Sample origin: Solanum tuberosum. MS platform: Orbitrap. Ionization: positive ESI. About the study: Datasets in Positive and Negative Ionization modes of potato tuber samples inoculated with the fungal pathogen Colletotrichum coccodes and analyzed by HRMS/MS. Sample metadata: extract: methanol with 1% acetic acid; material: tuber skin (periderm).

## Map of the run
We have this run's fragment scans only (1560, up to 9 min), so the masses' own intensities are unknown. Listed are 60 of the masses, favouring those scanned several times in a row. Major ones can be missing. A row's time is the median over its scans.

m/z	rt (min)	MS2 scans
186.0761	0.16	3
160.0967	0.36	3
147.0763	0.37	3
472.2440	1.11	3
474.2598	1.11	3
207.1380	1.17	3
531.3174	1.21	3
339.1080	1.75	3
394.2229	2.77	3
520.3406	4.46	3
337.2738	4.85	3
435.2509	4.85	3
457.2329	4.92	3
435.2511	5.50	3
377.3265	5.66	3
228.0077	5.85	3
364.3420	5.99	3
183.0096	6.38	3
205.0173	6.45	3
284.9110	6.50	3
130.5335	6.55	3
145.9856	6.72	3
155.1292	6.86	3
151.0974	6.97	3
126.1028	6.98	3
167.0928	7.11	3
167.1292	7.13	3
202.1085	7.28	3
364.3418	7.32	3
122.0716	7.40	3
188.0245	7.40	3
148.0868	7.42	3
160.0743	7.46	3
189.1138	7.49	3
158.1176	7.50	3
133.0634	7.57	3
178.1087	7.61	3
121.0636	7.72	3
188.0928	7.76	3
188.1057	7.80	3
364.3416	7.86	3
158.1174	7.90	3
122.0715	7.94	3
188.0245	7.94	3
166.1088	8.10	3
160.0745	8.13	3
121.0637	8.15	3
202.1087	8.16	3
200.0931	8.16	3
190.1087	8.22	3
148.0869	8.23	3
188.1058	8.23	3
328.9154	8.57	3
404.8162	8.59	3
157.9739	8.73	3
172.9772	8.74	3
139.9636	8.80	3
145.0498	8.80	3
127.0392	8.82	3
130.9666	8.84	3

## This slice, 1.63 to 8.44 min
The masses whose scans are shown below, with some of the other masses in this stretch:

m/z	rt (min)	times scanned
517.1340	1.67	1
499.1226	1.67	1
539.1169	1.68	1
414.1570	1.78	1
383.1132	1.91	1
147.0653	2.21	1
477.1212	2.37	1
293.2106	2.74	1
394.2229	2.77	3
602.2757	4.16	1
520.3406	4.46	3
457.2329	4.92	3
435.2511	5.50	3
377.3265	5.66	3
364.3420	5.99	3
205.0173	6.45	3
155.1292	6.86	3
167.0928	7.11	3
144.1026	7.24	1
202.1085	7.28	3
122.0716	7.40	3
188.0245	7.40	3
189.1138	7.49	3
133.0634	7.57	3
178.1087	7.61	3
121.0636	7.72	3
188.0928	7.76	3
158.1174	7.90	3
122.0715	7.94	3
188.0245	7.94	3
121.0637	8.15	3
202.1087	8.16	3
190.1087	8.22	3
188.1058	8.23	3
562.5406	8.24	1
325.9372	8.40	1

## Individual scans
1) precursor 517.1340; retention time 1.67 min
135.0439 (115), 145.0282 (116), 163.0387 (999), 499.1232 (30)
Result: [M+H]+ of C25H24O12: Isochlorogenic acid A, O=C(C=Cc1ccc(O)c(O)c1)OC1CC(O)(C(=O)O)CC(OC(=O)C=Cc2ccc(O)c(O)c2)C1O, or an isomer much like it.
Possible structures for C25H24O12 [M+H]+ (probability):
  Isochlorogenic acid A, O=C(C=Cc1ccc(O)c(O)c1)OC1CC(O)(C(=O)O)CC(OC(=O)C=Cc2ccc(O)c(O)c2)C1O 0.42
  3,4-di-O-caffeoylquinic acid, O=C(C=Cc1ccc(O)c(O)c1)OC1CC(O)(C(=O)O)CC(O)C1OC(=O)C=Cc1ccc(O)c(O)c1 0.17
  Cynarin, O=C(C=Cc1ccc(O)c(O)c1)OC1CC(OC(=O)C=Cc2ccc(O)c(O)c2)(C(=O)O)CC(O)C1O 0.13
  1,4-Dicaffeoylquinic acid, O=C(C=Cc1ccc(O)c(O)c1)OC1C(O)CC(OC(=O)C=Cc2ccc(O)c(O)c2)(C(=O)O)CC1O 0.06
  not listed 0.22
Peak assignments:
  m/z 135.0439 C8H7O2+
  m/z 145.0282 C9H5O2+
  m/z 163.0387 C9H7O3+

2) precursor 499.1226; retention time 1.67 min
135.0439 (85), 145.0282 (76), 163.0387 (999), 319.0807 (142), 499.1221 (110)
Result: Comes out with scan 1, and together they fit one molecule, C25H24O12, as [M+H]+ there and [M+H-H2O]+ here. Tentatively Isochlorogenic acid A, O=C(C=Cc1ccc(O)c(O)c1)OC1CC(O)(C(=O)O)CC(OC(=O)C=Cc2ccc(O)c(O)c2)C1O (C25H24O12, [M+H-H2O]+).
Possible structures (probability):
  Isochlorogenic acid A, O=C(C=Cc1ccc(O)c(O)c1)OC1CC(O)(C(=O)O)CC(OC(=O)C=Cc2ccc(O)c(O)c2)C1O as [M+H-H2O]+ 0.65
  3,4-di-O-caffeoylquinic acid, O=C(C=Cc1ccc(O)c(O)c1)OC1CC(O)(C(=O)O)CC(O)C1OC(=O)C=Cc1ccc(O)c(O)c1 as [M+H-H2O]+ 0.06
  Cynarin, O=C(C=Cc1ccc(O)c(O)c1)OC1CC(OC(=O)C=Cc2ccc(O)c(O)c2)(C(=O)O)CC(O)C1O as [M+H-H2O]+ 0.06
  3,4-Dicaffeoyl-1,5-quinolactone, O=C(C=Cc1ccc(O)c(O)c1)OC1CC2(O)CC(OC2=O)C1OC(=O)C=Cc1ccc(O)c(O)c1 as [M+H]+ 0.05
  not listed 0.18
Peak assignments:
  m/z 135.0439 C8H7O2+
  m/z 145.0282 C9H5O2+
  m/z 163.0387 C9H7O3+
  m/z 319.0807 C16H15O7+
  m/z 499.1221 C25H23O11+ (precursor)

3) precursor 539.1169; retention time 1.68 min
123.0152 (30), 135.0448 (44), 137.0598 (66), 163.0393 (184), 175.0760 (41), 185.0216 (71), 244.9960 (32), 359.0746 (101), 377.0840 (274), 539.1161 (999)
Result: Appears at about the same time as scan 1, and together they fit one molecule, C25H24O12, as [M+H]+ there and [M+Na]+ here. [M+Na]+ of C25H24O12; probably Isochlorogenic acid A, O=C(C=Cc1ccc(O)c(O)c1)OC1CC(O)(C(=O)O)CC(OC(=O)C=Cc2ccc(O)c(O)c2)C1O or a near isomer.
Possible structures for C25H24O12 [M+Na]+ (probability):
  Isochlorogenic acid A, O=C(C=Cc1ccc(O)c(O)c1)OC1CC(O)(C(=O)O)CC(OC(=O)C=Cc2ccc(O)c(O)c2)C1O 0.35
  3,4-di-O-caffeoylquinic acid, O=C(C=Cc1ccc(O)c(O)c1)OC1CC(O)(C(=O)O)CC(O)C1OC(=O)C=Cc1ccc(O)c(O)c1 0.10
  Cynarin, O=C(C=Cc1ccc(O)c(O)c1)OC1CC(OC(=O)C=Cc2ccc(O)c(O)c2)(C(=O)O)CC(O)C1O 0.08
  1,4-Dicaffeoylquinic acid, O=C(C=Cc1ccc(O)c(O)c1)OC1C(O)CC(OC(=O)C=Cc2ccc(O)c(O)c2)(C(=O)O)CC1O 0.04
  not listed 0.43
Peak assignments:
  m/z 135.0448 C8H7O2+
  m/z 137.0598 C8H9O2+
  m/z 163.0393 C9H7O3+
  m/z 175.0760 C11H11O2+
  m/z 185.0216 C9H6NaO3+
  m/z 359.0746 C16H16NaO8+
  m/z 377.0840 C16H18NaO9+
  m/z 539.1161 C25H24NaO12+ (precursor)

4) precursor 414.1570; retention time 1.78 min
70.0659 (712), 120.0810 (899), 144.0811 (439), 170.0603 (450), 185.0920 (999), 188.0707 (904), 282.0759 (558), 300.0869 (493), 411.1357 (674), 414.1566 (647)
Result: By mass alone: 144.0811 C10H10N+, 120.0810 C8H10N+, 70.0659 C4H8N+. Often a marker: 120.0810 (phenylalanine immonium), 70.0659 (proline immonium); isomers are possible. Formula: undetermined. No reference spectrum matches.

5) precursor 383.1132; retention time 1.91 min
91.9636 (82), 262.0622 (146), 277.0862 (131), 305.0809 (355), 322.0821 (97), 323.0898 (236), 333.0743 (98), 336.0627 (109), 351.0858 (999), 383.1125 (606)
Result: Best ion formula, uncertain: C21H19O7+.
Peak assignments:
  m/z 262.0622 C17H10O3+•
  m/z 277.0862 C18H13O3+
  m/z 305.0809 C19H13O4+
  m/z 336.0627 C19H12O6+•
  m/z 351.0858 C20H15O6+
  m/z 383.1125 C21H19O7+ (precursor)

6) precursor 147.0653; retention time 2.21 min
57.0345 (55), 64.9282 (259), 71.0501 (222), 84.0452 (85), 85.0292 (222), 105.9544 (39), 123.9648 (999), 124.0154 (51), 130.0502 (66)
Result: The ion is C6H11O4+. This ion alone may not settle the call. Some main peaks are unassigned, so the spectrum may be mixed.

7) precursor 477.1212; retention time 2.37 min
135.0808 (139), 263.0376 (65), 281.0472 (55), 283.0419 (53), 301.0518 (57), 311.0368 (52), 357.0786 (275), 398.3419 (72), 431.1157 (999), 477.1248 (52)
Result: Mass differences fit CH2O2 to 431.1157. By mass alone: 135.0808 C9H11O+. Formula: undetermined. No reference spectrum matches.

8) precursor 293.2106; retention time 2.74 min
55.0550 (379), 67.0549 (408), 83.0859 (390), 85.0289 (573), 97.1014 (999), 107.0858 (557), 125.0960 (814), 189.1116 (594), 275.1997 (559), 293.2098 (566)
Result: Best ion formula, uncertain: C18H29O3+. This scan alone may not settle the call.
Peak assignments:
  m/z 55.0550 C4H7+
  m/z 67.0549 C5H7+
  m/z 83.0859 C6H11+
  m/z 85.0289 C4H5O2+
  m/z 97.1014 C7H13+
  m/z 107.0858 C8H11+
  m/z 125.0960 C8H13O+
  m/z 275.1997 C18H27O2+
  m/z 293.2098 C18H29O3+ (precursor)

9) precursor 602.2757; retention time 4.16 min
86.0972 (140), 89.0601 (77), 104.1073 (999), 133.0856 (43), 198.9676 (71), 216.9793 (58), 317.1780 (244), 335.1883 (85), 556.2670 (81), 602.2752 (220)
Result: By mass alone: 104.1073 C5H14NO+, 89.0601 C4H9O2+, 86.0972 C5H12N+. Often a marker: 104.1073 (choline); isomers are possible. Formula: undetermined. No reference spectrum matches.

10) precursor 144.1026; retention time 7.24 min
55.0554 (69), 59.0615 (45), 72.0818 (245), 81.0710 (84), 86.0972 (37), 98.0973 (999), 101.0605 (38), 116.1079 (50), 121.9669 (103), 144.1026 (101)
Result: Mass differences fit CH2O2 to 98.0973. Ranked ion formulas (unconfirmed): C7H14NO2+ 0.53. Top candidate: [M+H]+ of C7H13NO2. Under C7H14NO2+: fragment formulas: 116.1079 C6H14NO+, 98.0973 C6H12N+, 81.0710 C6H9+, 72.0818 C4H10N+. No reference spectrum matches.

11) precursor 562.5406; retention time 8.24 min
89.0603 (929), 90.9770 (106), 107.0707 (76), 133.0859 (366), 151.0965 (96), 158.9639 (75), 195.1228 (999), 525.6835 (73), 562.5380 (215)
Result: By mass alone: 107.0707 C4H11O3+, 89.0603 C4H9O2+. Often a marker: 89.0603 (polyethylene glycol unit); isomers are possible. Formula: undetermined. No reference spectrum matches.

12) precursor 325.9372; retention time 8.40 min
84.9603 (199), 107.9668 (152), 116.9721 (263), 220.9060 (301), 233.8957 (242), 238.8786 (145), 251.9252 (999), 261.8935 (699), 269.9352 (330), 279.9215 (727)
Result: Reads as inorganic or metal-containing ion.

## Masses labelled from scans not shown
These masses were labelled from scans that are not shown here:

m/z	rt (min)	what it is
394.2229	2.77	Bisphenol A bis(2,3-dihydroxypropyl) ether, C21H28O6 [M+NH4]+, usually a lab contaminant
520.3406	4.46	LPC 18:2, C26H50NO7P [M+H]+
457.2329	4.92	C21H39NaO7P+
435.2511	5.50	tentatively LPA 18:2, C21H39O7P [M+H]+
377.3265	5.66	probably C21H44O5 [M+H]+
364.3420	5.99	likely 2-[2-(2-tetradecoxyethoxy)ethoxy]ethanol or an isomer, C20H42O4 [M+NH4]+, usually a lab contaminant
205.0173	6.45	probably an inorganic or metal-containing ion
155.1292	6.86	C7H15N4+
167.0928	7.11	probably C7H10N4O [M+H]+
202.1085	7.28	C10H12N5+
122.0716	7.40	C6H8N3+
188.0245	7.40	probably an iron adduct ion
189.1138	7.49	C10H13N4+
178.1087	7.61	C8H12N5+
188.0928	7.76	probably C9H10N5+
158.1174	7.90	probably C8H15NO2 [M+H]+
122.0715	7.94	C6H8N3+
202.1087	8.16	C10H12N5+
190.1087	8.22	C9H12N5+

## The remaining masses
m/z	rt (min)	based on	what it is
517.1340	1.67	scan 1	Isochlorogenic acid A or an isomer, C25H24O12 [M+H]+
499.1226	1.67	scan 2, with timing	probably [M+H-H2O]+ of the molecule that gives 517.1340 (Isochlorogenic acid A or an isomer)
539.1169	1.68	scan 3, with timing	probably [M+Na]+ of the molecule that gives 517.1340 (Isochlorogenic acid A or an isomer)
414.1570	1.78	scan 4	unlabelled
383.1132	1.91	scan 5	tentatively C21H19O7+
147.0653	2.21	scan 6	probably C6H11O4+ (the spectrum may be mixed)
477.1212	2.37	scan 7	unlabelled
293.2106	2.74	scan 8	tentatively C18H29O3+
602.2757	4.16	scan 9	unlabelled
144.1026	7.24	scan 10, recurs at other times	unlabelled (perhaps background, or a peak's tail)
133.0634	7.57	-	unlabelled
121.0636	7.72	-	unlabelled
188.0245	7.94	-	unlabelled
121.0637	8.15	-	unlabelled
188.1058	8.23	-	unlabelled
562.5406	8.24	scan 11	unlabelled
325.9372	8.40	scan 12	probably an inorganic or metal-containing ion

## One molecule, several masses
- At 1.67 min, 3 masses probably come from one molecule, Isochlorogenic acid A or an isomer (C25H24O12): 517.1340 [M+H]+, 539.1169 [M+Na]+ and 499.1226 [M+H-H2O]+.